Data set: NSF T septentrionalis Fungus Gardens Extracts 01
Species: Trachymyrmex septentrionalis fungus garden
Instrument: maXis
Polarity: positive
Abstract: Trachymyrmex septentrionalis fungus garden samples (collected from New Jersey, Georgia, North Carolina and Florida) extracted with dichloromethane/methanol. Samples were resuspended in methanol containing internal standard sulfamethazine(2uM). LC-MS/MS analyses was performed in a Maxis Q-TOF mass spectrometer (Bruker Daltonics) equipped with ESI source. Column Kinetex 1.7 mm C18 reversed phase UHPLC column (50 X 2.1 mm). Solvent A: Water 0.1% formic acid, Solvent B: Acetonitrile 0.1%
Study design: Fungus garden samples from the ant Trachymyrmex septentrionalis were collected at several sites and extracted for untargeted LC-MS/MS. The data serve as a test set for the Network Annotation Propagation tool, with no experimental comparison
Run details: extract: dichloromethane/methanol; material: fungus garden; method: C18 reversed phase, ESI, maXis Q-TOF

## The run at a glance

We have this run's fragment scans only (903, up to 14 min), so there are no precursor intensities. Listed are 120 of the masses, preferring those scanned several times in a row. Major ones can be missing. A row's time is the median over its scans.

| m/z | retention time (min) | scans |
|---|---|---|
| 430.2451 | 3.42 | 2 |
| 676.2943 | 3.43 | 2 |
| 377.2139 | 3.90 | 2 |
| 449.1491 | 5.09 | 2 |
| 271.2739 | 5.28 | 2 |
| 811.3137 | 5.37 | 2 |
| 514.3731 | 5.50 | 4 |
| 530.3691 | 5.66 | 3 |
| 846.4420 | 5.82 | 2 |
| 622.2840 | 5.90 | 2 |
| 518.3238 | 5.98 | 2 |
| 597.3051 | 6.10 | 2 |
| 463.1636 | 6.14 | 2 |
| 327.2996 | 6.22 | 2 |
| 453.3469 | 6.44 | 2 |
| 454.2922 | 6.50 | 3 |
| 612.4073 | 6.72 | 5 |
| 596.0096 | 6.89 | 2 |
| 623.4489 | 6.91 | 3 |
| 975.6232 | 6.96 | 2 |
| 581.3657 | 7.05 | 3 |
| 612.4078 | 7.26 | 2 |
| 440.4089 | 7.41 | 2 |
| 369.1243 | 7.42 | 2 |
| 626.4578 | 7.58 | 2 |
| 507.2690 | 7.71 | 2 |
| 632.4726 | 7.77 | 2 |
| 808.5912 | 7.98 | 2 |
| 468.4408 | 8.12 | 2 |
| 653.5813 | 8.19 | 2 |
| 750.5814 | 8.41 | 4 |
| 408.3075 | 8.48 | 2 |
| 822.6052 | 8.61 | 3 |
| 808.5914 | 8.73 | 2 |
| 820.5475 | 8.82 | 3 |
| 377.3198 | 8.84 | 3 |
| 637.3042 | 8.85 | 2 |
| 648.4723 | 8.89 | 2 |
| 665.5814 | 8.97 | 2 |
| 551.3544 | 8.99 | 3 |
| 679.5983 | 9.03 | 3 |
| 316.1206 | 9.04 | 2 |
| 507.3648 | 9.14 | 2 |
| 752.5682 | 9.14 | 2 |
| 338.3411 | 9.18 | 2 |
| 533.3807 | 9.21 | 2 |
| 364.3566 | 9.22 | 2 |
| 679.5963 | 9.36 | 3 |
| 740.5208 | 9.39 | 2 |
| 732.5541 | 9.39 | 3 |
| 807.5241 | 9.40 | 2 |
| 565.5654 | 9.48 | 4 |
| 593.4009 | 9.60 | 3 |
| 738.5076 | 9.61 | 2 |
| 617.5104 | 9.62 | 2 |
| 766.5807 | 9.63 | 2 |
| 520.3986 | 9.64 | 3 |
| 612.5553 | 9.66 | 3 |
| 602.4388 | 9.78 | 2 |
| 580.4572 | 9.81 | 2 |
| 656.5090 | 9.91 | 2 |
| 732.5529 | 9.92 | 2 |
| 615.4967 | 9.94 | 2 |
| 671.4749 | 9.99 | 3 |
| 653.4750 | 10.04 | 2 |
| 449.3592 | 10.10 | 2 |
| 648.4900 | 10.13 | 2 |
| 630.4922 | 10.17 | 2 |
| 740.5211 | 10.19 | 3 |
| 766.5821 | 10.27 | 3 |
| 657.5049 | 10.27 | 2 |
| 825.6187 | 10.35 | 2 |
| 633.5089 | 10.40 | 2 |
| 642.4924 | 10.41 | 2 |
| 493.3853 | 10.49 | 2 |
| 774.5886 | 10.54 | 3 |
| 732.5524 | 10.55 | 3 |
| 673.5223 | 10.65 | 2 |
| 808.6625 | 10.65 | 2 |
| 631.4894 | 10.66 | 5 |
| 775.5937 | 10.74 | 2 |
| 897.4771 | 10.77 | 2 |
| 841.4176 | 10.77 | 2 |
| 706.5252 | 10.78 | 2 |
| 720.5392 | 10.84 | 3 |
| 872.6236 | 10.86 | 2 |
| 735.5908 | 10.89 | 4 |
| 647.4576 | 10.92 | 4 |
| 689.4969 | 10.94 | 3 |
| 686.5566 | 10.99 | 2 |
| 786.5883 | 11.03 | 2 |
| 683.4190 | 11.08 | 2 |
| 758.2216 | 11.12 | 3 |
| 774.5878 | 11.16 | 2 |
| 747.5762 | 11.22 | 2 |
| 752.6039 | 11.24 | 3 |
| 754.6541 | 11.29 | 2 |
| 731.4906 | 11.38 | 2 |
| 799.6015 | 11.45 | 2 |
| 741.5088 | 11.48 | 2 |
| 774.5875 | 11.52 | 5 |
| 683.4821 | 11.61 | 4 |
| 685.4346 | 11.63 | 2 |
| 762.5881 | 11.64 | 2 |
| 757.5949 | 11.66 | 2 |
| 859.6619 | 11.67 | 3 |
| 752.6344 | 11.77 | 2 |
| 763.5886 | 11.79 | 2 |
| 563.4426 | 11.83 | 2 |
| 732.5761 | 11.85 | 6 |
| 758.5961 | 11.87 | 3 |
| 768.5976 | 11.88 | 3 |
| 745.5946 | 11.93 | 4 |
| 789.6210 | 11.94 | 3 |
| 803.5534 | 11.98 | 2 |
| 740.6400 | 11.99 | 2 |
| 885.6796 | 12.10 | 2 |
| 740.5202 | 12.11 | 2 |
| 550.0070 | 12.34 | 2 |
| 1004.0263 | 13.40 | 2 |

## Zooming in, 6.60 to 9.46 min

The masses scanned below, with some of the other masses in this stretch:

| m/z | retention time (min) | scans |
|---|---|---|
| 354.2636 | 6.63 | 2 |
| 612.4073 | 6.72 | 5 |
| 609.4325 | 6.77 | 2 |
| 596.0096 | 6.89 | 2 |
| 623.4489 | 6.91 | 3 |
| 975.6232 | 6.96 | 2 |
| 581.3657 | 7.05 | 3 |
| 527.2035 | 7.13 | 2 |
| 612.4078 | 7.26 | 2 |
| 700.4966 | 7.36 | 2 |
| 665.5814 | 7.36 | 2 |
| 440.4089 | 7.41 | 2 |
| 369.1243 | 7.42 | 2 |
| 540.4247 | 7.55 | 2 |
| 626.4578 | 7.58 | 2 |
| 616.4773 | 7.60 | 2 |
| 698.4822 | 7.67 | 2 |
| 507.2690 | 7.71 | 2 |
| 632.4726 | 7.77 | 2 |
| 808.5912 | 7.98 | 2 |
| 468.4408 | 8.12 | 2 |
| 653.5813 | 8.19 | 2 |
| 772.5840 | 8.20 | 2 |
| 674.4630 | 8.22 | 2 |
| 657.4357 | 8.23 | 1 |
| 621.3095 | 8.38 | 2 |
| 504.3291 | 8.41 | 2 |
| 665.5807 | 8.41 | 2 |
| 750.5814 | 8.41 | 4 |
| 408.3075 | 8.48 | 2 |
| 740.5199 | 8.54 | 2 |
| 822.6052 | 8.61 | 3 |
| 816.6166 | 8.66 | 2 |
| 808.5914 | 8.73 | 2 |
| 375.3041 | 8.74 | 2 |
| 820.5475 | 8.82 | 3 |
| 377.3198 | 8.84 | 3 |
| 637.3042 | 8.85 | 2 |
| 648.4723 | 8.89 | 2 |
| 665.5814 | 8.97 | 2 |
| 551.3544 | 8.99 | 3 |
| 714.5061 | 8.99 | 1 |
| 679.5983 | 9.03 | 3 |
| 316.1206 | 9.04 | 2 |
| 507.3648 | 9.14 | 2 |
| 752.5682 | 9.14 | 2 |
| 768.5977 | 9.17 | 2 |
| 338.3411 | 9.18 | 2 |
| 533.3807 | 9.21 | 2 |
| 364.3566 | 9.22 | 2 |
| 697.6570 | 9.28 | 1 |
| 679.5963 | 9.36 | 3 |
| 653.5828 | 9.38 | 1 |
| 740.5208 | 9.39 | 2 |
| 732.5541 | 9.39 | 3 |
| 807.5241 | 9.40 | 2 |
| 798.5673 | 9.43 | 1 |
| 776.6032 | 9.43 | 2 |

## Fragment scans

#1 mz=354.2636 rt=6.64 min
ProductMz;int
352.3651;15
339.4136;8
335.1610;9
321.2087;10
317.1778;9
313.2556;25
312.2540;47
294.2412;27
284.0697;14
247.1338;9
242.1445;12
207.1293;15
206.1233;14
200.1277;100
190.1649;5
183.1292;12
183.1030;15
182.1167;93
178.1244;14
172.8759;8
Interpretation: Best ion formula, uncertain: C20H36NO4+. A better scan would help confirm this. (p = 0.87).
Annotated peaks:
- 182.1167: C10H16NO2+ (C10H20O2 lost)
- 200.1277: C10H18NO3+ (C10H18O lost)
- 294.2412: C18H32NO2+ (C2H4O2 lost)
- 312.2540: C18H34NO3+ (C2H2O lost)

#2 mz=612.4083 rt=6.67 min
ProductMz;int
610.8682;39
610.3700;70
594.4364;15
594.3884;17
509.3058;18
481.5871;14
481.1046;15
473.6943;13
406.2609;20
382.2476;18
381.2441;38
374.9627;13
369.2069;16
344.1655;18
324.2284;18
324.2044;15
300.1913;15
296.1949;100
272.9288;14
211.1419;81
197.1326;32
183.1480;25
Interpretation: Best ion formula, uncertain: C29H54N7O7+. A better scan would help confirm this. (p = 0.88).
Annotated peaks:
- 197.1326: C15H17+
- 211.1419: C9H17N5O+•
- 300.1913: C14H26N3O4+
- 324.2284: C17H30N3O3+
- 381.2441: C14H33N6O6+
- 406.2609: C26H34N2O2+•
- 509.3058: C24H41N6O6+ (C5H13NO lost)

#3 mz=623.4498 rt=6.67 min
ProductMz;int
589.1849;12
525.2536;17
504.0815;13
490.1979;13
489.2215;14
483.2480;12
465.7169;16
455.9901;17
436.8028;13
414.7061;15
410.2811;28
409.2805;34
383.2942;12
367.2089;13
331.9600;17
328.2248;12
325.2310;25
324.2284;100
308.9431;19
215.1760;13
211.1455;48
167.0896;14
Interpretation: Best ion formula, uncertain: C32H59N6O6+. A better scan would help confirm this.

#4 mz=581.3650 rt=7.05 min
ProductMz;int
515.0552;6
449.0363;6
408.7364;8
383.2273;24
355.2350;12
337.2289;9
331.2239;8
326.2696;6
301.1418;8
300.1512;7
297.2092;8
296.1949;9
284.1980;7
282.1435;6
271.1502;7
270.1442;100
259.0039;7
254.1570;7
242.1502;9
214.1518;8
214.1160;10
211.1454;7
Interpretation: Best ion formula, uncertain: C28H49N6O7+. (p = 0.54).
Annotated peaks:
- 242.1502: C11H20N3O3+
- 270.1442: C12H20N3O4+
- 300.1512: C8H22N5O7+
- 326.2696: C19H36NO3+
- 383.2273: C18H31N4O5+ (C10H18N2O2 lost)

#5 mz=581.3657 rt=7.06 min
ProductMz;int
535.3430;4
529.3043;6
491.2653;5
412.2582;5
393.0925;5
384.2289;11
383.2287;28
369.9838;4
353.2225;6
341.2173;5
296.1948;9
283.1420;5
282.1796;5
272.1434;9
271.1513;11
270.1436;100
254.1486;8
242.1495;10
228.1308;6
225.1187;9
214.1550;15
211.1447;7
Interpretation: Best ion formula, uncertain: C28H49N6O7+. (p = 0.57).
Annotated peaks:
- 211.1447: C11H19N2O2+
- 214.1550: C10H20N3O2+
- 225.1187: C6H17N4O5+
- 228.1308: C5H18N5O5+
- 242.1495: C11H20N3O3+
- 270.1436: C12H20N3O4+
- 271.1513: C10H19N6O3+
- 272.1434: C20H18N+
- 341.2173: C16H29N4O4+
- 383.2287: C18H31N4O5+ (C10H18N2O2 lost)
- 384.2289: C24H32O4+•

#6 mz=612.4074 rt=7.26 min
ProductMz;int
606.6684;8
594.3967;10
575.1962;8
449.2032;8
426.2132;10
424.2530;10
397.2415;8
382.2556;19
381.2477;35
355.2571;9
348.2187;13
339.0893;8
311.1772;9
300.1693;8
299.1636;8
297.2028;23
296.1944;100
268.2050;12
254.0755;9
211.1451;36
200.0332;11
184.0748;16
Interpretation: Best ion formula, uncertain: C29H54N7O7+. A better scan would help confirm this. (p = 0.88).
Annotated peaks:
- 184.0748: C12H10NO+
- 200.0332: C11H6NO3+
- 268.2050: C19H26N+
- 299.1636: C19H23O3+
- 300.1693: C17H22N3O2+
- 397.2415: C14H33N6O7+
- 594.3967: C29H52N7O6+ (H2O lost)

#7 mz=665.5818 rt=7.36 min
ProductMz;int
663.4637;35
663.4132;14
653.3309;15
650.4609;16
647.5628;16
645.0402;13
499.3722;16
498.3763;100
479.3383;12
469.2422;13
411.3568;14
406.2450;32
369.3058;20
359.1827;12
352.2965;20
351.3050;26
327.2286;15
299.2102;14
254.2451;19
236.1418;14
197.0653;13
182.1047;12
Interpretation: Best ion formula, uncertain: C40H77N2O5+. A better scan would help confirm this. Much of the strong signal is not assigned to this ion.

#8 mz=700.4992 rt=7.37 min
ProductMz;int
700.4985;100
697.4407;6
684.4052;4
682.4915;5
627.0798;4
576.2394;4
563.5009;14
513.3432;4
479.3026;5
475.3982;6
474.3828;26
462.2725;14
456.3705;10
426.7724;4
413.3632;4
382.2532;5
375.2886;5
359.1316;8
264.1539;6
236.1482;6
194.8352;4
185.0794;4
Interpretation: Unassigned.

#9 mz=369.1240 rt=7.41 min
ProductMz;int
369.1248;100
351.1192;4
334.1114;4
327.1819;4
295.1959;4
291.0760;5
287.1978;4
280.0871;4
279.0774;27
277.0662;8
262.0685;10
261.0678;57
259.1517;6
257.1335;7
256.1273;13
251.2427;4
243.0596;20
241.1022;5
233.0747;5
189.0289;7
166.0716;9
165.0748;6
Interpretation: C21H22O4P+; most likely C21H21O4P as [M+H]+. No structure assigned. A better scan would help confirm this. (p = 0.77).
Annotated peaks:
- 257.1335: C20H17+ (CH5O4P lost)
- 261.0678: C14H14O3P+ (C7H8O lost)
- 279.0774: C14H16O4P+ (C7H6 lost)
- 369.1248: C21H22O4P+ (precursor)

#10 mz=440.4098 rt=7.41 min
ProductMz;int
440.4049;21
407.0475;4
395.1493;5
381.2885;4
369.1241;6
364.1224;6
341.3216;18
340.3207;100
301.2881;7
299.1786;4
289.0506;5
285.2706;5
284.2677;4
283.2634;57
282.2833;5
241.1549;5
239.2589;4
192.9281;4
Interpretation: Best ion formula, uncertain: C27H54NO3+. A better scan would help confirm this. (p = 0.88).
Annotated peaks:
- 283.2634: C18H35O2+ (C9H19NO lost)
- 340.3207: C21H42NO2+ (C6H12O lost)
- 440.4049: C27H54NO3+ (precursor)

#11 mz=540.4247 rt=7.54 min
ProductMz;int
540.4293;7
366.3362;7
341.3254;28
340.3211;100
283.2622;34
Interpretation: C31H58NO6+; most likely C31H57NO6 as [M+H]+. No structure assigned. (p = 0.80). Class: Fatty Acyls.
Annotated peaks:
- 283.2622: C18H35O2+
- 340.3211: C21H42NO2+
- 366.3362: C23H44NO2+ (C8H14O4 lost)
- 540.4293: C31H58NO6+ (precursor)
Candidates for C31H57NO6 [M+H]+, with the chance of each:
- 23% CCCCCCCCCCCCCCCC(=O)OCCN1C(C)(C)CC(OC(=O)CCC(=O)O)CC1(C)C (in silico)
- 77% something else

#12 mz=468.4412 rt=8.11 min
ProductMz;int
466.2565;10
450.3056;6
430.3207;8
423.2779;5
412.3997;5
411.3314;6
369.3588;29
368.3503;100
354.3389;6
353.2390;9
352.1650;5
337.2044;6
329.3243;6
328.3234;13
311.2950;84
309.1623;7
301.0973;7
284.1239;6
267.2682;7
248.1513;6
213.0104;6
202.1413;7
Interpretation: The ion is C29H58NO3+. A better scan would help confirm this. (p = 0.96).
Annotated peaks:
- 267.2682: C18H35O+
- 311.2950: C20H39O2+ (C9H19NO lost)
- 368.3503: C23H46NO2+ (C6H12O lost)

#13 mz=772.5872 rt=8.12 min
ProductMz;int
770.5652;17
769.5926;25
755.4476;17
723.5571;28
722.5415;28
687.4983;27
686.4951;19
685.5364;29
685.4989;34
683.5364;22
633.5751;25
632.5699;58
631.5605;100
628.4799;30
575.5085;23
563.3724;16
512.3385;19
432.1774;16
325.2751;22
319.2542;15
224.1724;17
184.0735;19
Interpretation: Best ion formula, uncertain: C43H83NO8P+. A better scan would help confirm this.

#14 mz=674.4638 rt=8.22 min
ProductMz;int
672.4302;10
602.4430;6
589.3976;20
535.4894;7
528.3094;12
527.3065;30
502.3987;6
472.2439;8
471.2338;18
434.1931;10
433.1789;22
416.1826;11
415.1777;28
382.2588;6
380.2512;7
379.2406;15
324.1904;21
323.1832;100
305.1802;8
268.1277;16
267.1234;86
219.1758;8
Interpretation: Best ion formula, uncertain: C39H64NO8+. This ion alone may not settle the call.

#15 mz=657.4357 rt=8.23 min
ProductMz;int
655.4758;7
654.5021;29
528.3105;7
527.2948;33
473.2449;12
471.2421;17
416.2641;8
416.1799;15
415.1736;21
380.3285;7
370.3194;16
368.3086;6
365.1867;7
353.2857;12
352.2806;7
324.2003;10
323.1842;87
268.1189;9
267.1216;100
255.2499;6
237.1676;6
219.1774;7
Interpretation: Tentatively CC(C)(C)c1cc(CCC(=O)OCC(CO)(CO)COC(=O)CCc2cc(C(C)(C)C)c(O)c(C(C)(C)C)c2)cc(C(C)(C)C)c1O (C39H60O8, [M+H]+). (p = 0.59). Class: Benzene and substituted derivatives. A better scan would help confirm this.
Annotated peaks:
- 267.1216: C14H19O5+
- 323.1842: C18H27O5+
- 415.1736: C23H27O7+
Candidates for C39H60O8 [M+H]+, with the chance of each:
- 59% CC(C)(C)c1cc(CCC(=O)OCC(CO)(CO)COC(=O)CCc2cc(C(C)(C)C)c(O)c(C(C)(C)C)c2)cc(C(C)(C)C)c1O
- 5% CC(C)(C)c1cc(CCC(=O)OCC(C)(COC(=O)CCc2cc(C(C)(C)C)c(O)c(C(C)(C)C)c2)C(O)O)cc(C(C)(C)C)c1O
- 36% something else

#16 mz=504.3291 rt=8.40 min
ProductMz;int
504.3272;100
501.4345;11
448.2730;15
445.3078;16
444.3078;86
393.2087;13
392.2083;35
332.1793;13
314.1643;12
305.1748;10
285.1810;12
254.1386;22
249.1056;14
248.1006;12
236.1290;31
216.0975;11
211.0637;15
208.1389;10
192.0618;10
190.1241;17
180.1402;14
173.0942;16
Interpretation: Best ion formula, uncertain: C27H47NNaO6+. (p = 0.54).
Annotated peaks:
- 173.0942: C10H14NaO+
- 236.1290: C13H18NO3+
- 248.1006: C12H17NaO4+•
- 254.1386: C13H20NO4+
- 285.1810: C17H26NaO2+
- 305.1748: C18H25O4+
- 444.3078: C25H43NNaO4+ (C2H4O2 lost)
- 504.3272: C27H47NNaO6+ (precursor)

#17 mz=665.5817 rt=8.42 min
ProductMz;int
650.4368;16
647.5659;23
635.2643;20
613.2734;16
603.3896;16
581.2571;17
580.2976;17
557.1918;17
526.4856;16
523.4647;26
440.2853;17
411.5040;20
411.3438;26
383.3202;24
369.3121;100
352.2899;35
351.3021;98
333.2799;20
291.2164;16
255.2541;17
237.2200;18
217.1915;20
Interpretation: Best ion formula, uncertain: C40H77N2O5+.

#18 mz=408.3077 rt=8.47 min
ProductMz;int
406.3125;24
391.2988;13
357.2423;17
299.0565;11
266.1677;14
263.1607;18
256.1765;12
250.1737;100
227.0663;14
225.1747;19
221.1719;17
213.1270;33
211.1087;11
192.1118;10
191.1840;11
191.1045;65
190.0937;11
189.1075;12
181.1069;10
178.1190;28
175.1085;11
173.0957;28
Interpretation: Best ion formula, uncertain: C22H43NNaO4+. A better scan would help confirm this. Much of the strong signal is not assigned to this ion.

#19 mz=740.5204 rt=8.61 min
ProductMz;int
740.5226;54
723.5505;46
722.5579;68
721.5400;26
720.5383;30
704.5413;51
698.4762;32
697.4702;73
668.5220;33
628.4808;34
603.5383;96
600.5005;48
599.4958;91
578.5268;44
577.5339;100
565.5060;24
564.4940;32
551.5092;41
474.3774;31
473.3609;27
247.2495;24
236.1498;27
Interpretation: C41H75NO8P+; most likely C41H74NO8P as [M+H]+. No structure assigned.

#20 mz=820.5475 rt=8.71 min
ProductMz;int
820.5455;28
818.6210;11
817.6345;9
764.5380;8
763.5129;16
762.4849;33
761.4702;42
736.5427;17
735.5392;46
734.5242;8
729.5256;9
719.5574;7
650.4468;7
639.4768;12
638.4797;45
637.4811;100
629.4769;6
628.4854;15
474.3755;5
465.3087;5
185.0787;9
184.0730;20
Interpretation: C44H80NNaO9P+; most likely C44H80NO9P as [M+Na]+. No structure assigned. A better scan would help confirm this. (p = 0.77).
Annotated peaks:
- 465.3087: C25H47NaO4P+
- 761.4702: C41H71NaO9P+ (C3H9N lost)
- 820.5455: C44H80NNaO9P+ (precursor)

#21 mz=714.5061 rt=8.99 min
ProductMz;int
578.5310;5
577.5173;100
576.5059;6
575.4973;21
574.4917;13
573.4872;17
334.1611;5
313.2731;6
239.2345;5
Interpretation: Best ion formula, uncertain: C39H73NO8P+. (p = 0.85).
Annotated peaks:
- 313.2731: C19H37O3+
- 334.1611: C11H29NO8P+
- 573.4872: C37H65O4+ (C2H8NO4P lost)
- 577.5173: C37H69O4+ (C2H4NO4P lost)

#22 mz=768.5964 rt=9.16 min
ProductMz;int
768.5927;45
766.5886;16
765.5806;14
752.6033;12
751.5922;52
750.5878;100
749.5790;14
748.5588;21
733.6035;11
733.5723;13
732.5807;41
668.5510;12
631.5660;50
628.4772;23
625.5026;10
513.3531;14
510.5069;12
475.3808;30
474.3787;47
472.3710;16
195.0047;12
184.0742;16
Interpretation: Best ion formula, uncertain: C44H82NO9+. (p = 0.57).
Annotated peaks:
- 474.3787: C26H52NO6+
- 625.5026: C37H69O7+ (C7H13NO2 lost)
- 628.4772: C35H66NO8+ (C9H16O lost)
- 631.5660: C41H75O4+ (C3H7NO5 lost)
- 749.5790: C44H79NO8+•
- 750.5878: C44H80NO8+ (H2O lost)
- 751.5922: C44H81NO8+•
- 768.5927: C44H82NO9+ (precursor)

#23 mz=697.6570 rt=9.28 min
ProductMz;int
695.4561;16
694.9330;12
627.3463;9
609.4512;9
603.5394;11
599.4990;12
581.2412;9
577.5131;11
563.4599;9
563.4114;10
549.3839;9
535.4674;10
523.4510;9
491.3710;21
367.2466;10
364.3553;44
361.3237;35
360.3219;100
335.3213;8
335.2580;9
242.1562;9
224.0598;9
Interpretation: The ion is C44H86N2NaO2+. This ion alone may not settle the call. (p = 0.98).
Annotated peaks:
- 360.3219: C22H43NNaO+

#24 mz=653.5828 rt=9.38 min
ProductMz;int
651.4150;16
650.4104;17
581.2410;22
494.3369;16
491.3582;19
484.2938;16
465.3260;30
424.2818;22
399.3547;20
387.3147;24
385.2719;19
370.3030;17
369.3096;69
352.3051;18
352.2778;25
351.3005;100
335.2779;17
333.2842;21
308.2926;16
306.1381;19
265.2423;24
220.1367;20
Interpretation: Best ion formula, uncertain: C39H77N2O5+.

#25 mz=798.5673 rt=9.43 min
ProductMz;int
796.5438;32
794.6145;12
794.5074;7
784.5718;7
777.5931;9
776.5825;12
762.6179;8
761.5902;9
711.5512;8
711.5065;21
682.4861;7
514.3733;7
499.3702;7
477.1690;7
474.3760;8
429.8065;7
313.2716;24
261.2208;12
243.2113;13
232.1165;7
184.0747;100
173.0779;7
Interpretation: Best ion formula, uncertain: C44H81NO9P+. This spectrum alone may not be enough to confirm it. (p = 0.54).
Annotated peaks:
- 184.0747: C12H10NO+
- 243.2113: C18H27+
- 261.2208: C18H29O+

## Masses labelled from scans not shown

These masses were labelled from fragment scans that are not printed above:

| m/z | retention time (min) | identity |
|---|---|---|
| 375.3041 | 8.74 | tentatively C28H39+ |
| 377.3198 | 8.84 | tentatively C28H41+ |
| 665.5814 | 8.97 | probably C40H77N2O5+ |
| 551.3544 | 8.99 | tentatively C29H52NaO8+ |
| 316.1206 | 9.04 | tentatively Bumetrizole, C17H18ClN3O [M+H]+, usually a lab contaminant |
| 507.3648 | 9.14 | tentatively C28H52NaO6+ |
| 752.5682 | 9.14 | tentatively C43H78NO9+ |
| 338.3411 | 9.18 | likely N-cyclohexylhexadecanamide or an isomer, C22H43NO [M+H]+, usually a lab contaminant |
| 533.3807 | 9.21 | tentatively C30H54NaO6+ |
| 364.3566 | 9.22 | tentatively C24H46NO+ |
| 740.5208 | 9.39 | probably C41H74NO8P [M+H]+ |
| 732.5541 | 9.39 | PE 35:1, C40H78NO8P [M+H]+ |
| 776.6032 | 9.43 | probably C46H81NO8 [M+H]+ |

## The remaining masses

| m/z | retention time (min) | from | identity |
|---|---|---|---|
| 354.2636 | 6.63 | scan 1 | tentatively C20H36NO4+ |
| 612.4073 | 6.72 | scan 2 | tentatively C29H54N7O7+ |
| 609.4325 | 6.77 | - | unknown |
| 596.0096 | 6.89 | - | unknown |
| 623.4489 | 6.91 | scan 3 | tentatively C32H59N6O6+ |
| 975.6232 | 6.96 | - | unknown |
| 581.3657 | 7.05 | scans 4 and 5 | tentatively C28H49N6O7+ |
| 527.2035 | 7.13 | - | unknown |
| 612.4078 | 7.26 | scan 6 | tentatively C29H54N7O7+ |
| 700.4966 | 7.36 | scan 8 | unknown |
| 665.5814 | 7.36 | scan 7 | tentatively C40H77N2O5+ (the spectrum may be mixed) |
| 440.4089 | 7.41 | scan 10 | tentatively C27H54NO3+ |
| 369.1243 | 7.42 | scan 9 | probably C21H21O4P [M+H]+ |
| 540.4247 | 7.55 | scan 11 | probably C31H57NO6 [M+H]+ |
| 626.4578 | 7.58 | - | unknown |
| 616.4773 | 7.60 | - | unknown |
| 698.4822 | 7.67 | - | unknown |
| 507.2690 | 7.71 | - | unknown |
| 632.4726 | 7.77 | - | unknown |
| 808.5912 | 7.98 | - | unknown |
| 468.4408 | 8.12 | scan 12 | probably C29H58NO3+ |
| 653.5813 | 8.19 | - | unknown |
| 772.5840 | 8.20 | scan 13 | tentatively C43H83NO8P+ |
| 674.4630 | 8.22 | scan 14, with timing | probably [M+NH4]+ of the molecule that gives 657.4357 (C39H60O8), usually a lab contaminant |
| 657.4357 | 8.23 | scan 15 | tentatively CC(C)(C)c1cc(CCC(=O)OCC(CO)(CO)COC(=O)CCc2cc(C(C)(C)C)c(O)c(C(C)(C)C)c2)cc(C(C)(C)C)c1O, C39H60O8 [M+H]+, usually a lab contaminant |
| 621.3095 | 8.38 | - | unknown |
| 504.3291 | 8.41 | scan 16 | tentatively C27H47NNaO6+ |
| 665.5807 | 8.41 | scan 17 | tentatively C40H77N2O5+ |
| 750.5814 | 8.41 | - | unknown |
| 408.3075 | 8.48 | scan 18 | tentatively C22H43NNaO4+ (the spectrum may be mixed) |
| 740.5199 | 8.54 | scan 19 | probably C41H74NO8P [M+H]+ |
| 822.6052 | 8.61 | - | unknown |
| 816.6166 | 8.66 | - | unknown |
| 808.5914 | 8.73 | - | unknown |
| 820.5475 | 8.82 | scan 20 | probably C44H80NO9P [M+Na]+ |
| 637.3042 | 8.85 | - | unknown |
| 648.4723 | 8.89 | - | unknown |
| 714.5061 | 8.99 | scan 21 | tentatively C39H73NO8P+ |
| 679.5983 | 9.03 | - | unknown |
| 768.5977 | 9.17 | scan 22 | tentatively C44H82NO9+ |
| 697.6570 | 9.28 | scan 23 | probably C44H86N2NaO2+ |
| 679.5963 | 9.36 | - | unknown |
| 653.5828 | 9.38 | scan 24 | tentatively C39H77N2O5+ |
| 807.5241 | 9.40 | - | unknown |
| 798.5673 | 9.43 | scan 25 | tentatively C44H81NO9P+ |

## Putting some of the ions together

- At 8.23 min, 2 masses probably come from one molecule, tentatively CC(C)(C)c1cc(CCC(=O)OCC(CO)(CO)COC(=O)CCc2cc(C(C)(C)C)c(O)c(C(C)(C)C)c2)cc(C(C)(C)C)c1O (C39H60O8), usually a lab contaminant: 657.4357 [M+H]+ and 674.4630 [M+NH4]+.